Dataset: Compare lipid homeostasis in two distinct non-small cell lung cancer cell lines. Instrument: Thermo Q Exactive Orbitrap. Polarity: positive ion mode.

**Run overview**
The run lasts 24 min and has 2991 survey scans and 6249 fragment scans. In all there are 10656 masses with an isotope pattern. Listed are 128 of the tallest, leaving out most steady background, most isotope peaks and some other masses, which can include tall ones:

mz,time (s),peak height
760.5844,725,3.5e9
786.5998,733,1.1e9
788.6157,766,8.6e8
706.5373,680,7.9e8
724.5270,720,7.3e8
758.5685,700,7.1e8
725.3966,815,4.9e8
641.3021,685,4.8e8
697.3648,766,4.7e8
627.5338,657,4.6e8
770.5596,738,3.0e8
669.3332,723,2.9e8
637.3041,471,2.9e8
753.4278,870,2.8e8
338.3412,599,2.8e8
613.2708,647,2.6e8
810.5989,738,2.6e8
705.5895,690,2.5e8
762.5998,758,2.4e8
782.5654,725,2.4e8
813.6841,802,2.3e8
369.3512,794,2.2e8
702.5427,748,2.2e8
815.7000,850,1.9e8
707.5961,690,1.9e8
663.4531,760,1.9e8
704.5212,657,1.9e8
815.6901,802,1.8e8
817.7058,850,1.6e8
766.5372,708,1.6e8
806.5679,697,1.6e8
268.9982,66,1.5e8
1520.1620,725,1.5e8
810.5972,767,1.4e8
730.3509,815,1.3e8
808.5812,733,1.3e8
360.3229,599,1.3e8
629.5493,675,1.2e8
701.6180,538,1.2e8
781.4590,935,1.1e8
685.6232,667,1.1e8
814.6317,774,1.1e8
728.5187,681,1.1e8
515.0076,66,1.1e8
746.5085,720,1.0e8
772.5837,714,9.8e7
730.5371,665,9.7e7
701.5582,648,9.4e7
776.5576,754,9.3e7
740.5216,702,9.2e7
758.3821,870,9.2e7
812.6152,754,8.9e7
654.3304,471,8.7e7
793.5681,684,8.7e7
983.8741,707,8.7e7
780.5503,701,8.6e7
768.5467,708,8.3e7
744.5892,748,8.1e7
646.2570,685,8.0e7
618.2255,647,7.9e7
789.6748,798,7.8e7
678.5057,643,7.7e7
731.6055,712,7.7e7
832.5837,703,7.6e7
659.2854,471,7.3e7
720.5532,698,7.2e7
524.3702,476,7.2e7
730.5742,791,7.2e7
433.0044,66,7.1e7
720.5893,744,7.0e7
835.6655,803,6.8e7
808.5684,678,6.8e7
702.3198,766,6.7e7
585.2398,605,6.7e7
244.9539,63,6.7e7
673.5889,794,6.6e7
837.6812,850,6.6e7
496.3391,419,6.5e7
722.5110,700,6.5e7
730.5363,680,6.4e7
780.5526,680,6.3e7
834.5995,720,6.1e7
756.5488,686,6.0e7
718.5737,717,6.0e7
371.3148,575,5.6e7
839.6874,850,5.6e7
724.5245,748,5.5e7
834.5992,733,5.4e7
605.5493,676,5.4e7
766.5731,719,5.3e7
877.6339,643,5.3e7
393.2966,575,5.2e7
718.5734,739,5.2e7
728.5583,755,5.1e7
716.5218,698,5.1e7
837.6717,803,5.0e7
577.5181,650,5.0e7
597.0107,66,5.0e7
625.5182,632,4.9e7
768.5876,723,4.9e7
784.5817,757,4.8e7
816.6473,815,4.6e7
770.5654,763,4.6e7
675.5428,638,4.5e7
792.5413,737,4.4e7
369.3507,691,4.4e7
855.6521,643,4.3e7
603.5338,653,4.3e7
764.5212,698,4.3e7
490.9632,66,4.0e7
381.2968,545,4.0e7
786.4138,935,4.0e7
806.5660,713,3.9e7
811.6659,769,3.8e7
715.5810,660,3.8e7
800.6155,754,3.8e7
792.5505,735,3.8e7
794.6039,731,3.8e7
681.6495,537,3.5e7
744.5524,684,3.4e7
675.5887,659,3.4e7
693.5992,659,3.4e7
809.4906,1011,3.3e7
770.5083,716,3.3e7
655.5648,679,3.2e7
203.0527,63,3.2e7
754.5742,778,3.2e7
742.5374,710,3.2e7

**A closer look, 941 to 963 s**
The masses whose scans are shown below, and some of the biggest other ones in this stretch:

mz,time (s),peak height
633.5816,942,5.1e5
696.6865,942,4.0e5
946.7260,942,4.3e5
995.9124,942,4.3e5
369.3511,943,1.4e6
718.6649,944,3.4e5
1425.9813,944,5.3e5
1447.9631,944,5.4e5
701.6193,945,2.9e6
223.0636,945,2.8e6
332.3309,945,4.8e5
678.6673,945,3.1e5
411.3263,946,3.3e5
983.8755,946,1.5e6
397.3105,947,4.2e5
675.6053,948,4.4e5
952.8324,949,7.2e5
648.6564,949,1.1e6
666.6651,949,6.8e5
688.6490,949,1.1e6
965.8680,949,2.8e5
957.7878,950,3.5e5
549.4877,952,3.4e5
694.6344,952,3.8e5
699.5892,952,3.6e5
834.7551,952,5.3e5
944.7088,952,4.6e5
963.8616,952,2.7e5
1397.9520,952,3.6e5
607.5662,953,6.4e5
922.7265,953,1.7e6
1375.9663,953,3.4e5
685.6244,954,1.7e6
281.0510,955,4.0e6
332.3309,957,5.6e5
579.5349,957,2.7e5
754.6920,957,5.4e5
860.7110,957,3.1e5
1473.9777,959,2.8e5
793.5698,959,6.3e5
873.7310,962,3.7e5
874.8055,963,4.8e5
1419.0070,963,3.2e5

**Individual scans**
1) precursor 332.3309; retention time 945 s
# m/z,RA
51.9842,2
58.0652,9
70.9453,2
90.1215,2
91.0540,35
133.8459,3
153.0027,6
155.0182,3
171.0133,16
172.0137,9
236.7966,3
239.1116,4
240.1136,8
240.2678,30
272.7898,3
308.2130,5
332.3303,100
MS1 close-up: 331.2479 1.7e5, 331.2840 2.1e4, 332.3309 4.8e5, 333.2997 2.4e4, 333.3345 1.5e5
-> Benzyl-dimethyl-tetradecylammonium, CCCCCCCCCCCCCC[N+](C)(C)Cc1ccccc1 or a close isomer (C23H42N, [M]+). (p = 0.98). Class: Benzene and substituted derivatives.
Fragment ions:
332.3303: precursor
240.2678: C16H34N+
91.0540: C7H7+
58.0652: C3H8N+
Possible structures for C23H42N [M]+ (probability):
0.48 Benzyl-dimethyl-tetradecylammonium, CCCCCCCCCCCCCC[N+](C)(C)Cc1ccccc1
0.52 none of these

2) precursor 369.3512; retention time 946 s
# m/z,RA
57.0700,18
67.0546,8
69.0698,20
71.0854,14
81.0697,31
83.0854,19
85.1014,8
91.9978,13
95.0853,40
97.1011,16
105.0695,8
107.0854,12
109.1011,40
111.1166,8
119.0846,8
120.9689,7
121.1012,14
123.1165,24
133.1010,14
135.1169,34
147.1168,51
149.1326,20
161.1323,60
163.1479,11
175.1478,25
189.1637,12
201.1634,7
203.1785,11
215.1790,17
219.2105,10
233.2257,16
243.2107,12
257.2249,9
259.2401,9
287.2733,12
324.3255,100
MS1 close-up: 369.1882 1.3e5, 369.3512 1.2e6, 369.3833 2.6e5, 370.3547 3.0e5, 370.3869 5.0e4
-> By mass alone: 163.1479 C12H19+, 161.1323 C12H17+, 149.1326 C11H17+, 147.1168 C11H15+, 135.1169 C10H15+, 133.1010 C10H13+, 123.1165 C9H15+, 121.1012 C9H13+, 111.1166 C8H15+, 109.1011 C8H13+, 107.0854 C8H11+, 105.0695 C8H9+, 97.1011 C7H13+, 95.0853 C7H11+, 85.1014 C6H13+, 83.0854 C6H11+, 81.0697 C6H9+, 71.0854 C5H11+, 69.0698 C5H9+, 67.0546 C5H7+, 57.0700 C4H9+.

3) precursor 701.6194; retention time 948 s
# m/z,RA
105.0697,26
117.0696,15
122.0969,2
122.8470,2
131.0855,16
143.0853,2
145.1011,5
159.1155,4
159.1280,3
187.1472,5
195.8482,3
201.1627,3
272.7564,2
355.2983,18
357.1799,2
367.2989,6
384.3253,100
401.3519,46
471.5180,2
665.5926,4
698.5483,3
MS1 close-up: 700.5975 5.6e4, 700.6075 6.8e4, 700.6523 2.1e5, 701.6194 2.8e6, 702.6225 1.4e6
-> Best ion formula, uncertain: C44H81N2O4+. (p = 0.67). Class: Fatty Acyls.
Fragment ions:
401.3519: C26H45N2O+
384.3253: C26H42NO+
367.2989: C26H39O+
355.2983: C25H39O+
187.1472: C14H19+
145.1011: C11H13+
131.0855: C10H11+
117.0696: C9H9+
105.0697: C8H9+
Possible structures for C44H80N2O4 [M+H]+ (probability):
0.47 CCCCCCC(O)CCCCCCCCCCC(=O)NCc1cccc(CNC(=O)CCCCCCCCCCC(O)CCCCCC)c1
0.53 none of these

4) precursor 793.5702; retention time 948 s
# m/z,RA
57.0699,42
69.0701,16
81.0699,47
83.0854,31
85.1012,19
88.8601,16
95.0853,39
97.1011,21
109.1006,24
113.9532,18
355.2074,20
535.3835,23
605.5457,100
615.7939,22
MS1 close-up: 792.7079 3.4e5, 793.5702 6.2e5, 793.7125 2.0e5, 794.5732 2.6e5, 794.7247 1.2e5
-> By mass alone: 109.1006 C8H13+, 97.1011 C7H13+, 95.0853 C7H11+, 85.1012 C6H13+, 83.0854 C6H11+, 81.0699 C6H9+, 69.0701 C5H9+, 57.0699 C4H9+.

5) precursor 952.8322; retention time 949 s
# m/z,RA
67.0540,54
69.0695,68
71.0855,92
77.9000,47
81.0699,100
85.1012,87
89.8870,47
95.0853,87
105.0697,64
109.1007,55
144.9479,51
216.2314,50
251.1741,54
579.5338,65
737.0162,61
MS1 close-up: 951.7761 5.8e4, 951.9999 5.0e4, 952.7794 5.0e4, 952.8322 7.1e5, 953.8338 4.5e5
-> Best ion formula, uncertain: C61H110NO6+. (p = 0.85).
Fragment ions:
579.5338: C37H71O4+
216.2314: C13H30NO+
109.1007: C8H13+
105.0697: C8H9+
95.0853: C7H11+
85.1012: C6H13+
81.0699: C6H9+
71.0855: C5H11+
69.0695: C5H9+
67.0540: C5H7+

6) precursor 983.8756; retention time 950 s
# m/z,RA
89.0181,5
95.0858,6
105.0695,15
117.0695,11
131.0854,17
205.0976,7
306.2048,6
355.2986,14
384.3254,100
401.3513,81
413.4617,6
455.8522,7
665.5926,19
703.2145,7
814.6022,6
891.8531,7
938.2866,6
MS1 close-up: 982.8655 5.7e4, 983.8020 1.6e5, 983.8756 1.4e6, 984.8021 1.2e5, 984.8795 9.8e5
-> By mass alone: 131.0854 C10H11+, 117.0695 C9H9+, 105.0695 C8H9+, 95.0858 C7H11+.

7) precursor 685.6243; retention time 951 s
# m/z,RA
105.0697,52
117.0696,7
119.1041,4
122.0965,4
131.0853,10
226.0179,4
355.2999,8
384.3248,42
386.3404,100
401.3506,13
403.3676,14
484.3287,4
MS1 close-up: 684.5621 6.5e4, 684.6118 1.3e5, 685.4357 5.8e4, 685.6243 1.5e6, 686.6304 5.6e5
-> Best ion formula, uncertain: C44H81N2O3+. (p = 0.67).
Fragment ions:
403.3676: C26H47N2O+
401.3506: C26H45N2O+
386.3404: C26H44NO+
384.3248: C26H42NO+
355.2999: C25H39O+
131.0853: C10H11+
117.0696: C9H9+
105.0697: C8H9+
Possible structures for C44H80N2O3 [M+H]+ (probability):
0.15 CCCCCCCCCCCCCCCCCC(=O)NCc1cccc(CNC(=O)CCCCCCCCCCC(O)CCCCCC)c1
0.04 CCCCCCCCCCCCCCCCCC(=O)NCc1ccc(CNC(=O)CCCCCCCCCCC(O)CCCCCC)cc1 (in silico)
0.81 none of these

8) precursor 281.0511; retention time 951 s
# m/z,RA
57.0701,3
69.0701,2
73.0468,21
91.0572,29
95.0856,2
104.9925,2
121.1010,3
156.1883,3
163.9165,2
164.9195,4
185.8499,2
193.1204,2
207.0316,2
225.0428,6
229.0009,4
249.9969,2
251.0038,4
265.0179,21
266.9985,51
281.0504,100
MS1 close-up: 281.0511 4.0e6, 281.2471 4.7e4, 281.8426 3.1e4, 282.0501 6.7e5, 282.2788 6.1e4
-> Reads as siloxane background ion. (p = 0.95)

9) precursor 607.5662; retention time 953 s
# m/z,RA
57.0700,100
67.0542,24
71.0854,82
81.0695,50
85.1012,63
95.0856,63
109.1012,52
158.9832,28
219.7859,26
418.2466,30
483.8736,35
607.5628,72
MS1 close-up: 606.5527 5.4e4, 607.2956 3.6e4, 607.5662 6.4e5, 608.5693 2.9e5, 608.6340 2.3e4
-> Ion C39H75O4+, likely [M+H-H2O]+ of C39H76O5; structure open. (p = 0.83). Class: Glycerolipids.
Fragment ions:
607.5628: precursor
109.1012: C8H13+
95.0856: C7H11+
85.1012: C6H13+
81.0695: C6H9+
71.0854: C5H11+
67.0542: C5H7+
57.0700: C4H9+

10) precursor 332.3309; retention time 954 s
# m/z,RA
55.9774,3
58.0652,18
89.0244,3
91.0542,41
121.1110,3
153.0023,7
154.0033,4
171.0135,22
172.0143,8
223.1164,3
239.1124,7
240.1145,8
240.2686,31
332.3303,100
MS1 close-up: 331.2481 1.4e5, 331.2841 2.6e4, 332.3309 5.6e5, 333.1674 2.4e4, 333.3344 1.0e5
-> Benzyl-dimethyl-tetradecylammonium, CCCCCCCCCCCCCC[N+](C)(C)Cc1ccccc1 or a close isomer (C23H42N, [M]+). (p = 0.97). Class: Benzene and substituted derivatives.
Fragment ions:
332.3303: precursor
240.2686: C16H34N+
91.0542: C7H7+
58.0652: C3H8N+
Possible structures for C23H42N [M]+ (probability):
0.48 Benzyl-dimethyl-tetradecylammonium, CCCCCCCCCCCCCC[N+](C)(C)Cc1ccccc1
0.52 none of these

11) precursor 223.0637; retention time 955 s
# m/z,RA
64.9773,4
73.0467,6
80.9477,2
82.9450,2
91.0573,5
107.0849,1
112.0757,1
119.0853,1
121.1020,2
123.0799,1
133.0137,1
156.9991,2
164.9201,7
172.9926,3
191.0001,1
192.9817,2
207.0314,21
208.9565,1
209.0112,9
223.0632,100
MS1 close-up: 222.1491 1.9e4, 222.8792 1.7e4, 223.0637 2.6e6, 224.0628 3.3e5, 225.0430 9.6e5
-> Reads as siloxane background ion. (p = 0.95)

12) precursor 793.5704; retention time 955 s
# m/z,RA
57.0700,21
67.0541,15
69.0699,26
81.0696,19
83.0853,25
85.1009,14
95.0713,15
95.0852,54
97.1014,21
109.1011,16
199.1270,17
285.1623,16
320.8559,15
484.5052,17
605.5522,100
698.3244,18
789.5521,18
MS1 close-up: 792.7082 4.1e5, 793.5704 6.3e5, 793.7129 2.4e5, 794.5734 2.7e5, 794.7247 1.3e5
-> By mass alone: 109.1011 C8H13+, 97.1014 C7H13+, 95.0852 C7H11+, 85.1009 C6H13+, 83.0853 C6H11+, 81.0696 C6H9+, 69.0699 C5H9+, 67.0541 C5H7+, 57.0700 C4H9+.

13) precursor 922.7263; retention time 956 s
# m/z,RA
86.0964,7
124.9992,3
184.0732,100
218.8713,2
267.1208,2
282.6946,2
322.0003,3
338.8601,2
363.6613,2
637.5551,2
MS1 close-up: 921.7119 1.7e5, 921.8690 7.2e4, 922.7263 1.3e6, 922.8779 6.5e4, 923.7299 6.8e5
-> Level 3: PC 46:4 | C54H100NO8P | [M+H]+. Only the total of carbons and double bonds is known.
Fragment ions:
184.0732: C5H15NO4P+
86.0964: C5H12N+

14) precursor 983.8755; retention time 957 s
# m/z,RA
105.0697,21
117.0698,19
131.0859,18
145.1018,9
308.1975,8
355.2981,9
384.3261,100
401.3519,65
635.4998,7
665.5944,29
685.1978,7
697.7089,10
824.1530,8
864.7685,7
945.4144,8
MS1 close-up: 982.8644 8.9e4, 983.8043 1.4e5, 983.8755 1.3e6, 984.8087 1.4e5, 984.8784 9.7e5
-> By mass alone: 131.0859 C10H11+, 117.0698 C9H9+, 105.0697 C8H9+.

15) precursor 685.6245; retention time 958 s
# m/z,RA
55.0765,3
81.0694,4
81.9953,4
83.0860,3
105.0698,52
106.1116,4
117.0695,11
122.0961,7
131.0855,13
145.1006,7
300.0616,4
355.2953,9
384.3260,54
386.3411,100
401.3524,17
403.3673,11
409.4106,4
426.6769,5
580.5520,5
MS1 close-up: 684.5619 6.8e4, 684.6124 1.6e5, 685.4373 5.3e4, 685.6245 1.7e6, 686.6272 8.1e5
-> Best ion formula, uncertain: C44H81N2O3+. (p = 0.67).
Fragment ions:
403.3673: C26H47N2O+
401.3524: C26H45N2O+
386.3411: C26H44NO+
384.3260: C26H42NO+
355.2953: C20H39N2O3+
145.1006: C11H13+
131.0855: C10H11+
122.0961: C8H12N+
117.0695: C9H9+
105.0698: C8H9+
Possible structures for C44H80N2O3 [M+H]+ (probability):
0.15 CCCCCCCCCCCCCCCCCC(=O)NCc1cccc(CNC(=O)CCCCCCCCCCC(O)CCCCCC)c1
0.04 CCCCCCCCCCCCCCCCCC(=O)NCc1ccc(CNC(=O)CCCCCCCCCCC(O)CCCCCC)cc1 (in silico)
0.81 none of these

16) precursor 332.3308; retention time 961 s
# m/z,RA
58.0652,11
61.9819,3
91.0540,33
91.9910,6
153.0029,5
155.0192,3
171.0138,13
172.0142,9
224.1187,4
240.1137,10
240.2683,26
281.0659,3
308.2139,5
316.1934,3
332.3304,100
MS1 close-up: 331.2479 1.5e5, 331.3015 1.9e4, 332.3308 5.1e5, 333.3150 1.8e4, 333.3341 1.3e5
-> Benzyl-dimethyl-tetradecylammonium, CCCCCCCCCCCCCC[N+](C)(C)Cc1ccccc1 or a close isomer (C23H42N, [M]+). (p = 0.97). Class: Benzene and substituted derivatives.
Fragment ions:
332.3304: precursor
240.2683: C16H34N+
91.0540: C7H7+
58.0652: C3H8N+
Possible structures for C23H42N [M]+ (probability):
0.48 Benzyl-dimethyl-tetradecylammonium, CCCCCCCCCCCCCC[N+](C)(C)Cc1ccccc1
0.52 none of these

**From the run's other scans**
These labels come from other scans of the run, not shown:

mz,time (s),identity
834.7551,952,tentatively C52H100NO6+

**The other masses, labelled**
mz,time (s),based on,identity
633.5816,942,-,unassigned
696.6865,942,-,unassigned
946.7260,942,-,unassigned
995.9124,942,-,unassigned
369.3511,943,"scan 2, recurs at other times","unassigned (perhaps background, or a peak's tail)"
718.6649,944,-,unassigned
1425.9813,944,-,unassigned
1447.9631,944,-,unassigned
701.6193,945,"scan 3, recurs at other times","tentatively C44H81N2O4+ (perhaps background, or a peak's tail)"
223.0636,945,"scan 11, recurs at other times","probably a siloxane background ion (perhaps background, or a peak's tail)"
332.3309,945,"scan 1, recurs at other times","Benzyl-dimethyl-tetradecylammonium or an isomer, C23H42N [M]+, usually a lab contaminant (perhaps background, or a peak's tail)"
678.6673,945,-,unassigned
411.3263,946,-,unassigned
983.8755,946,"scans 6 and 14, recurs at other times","unassigned (perhaps background, or a peak's tail)"
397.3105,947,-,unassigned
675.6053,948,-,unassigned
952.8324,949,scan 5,tentatively C61H110NO6+
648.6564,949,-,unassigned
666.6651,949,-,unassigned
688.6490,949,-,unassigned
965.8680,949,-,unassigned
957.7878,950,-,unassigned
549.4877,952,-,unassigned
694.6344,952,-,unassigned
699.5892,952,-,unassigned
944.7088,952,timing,probably [M+Na]+ of the molecule that gives 922.7265 (PC 46:4)
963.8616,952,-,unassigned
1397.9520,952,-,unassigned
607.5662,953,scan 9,probably C39H76O5 [M+H-H2O]+
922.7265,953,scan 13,"PC 46:4, C54H100NO8P [M+H]+"
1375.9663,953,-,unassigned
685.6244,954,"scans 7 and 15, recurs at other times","tentatively C44H81N2O3+ (perhaps background, or a peak's tail)"
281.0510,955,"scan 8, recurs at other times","probably a siloxane background ion (perhaps background, or a peak's tail)"
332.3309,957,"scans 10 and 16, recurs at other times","Benzyl-dimethyl-tetradecylammonium or an isomer, C23H42N [M]+, usually a lab contaminant (perhaps background, or a peak's tail)"
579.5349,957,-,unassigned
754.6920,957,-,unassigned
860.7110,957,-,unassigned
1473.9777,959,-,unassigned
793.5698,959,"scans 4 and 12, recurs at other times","unassigned (perhaps background, or a peak's tail)"
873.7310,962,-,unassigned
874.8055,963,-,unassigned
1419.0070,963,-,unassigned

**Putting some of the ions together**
- At 953 s, 2 masses probably come from one molecule, PC 46:4 (C54H100NO8P): 922.7265 [M+H]+ and 944.7088 [M+Na]+.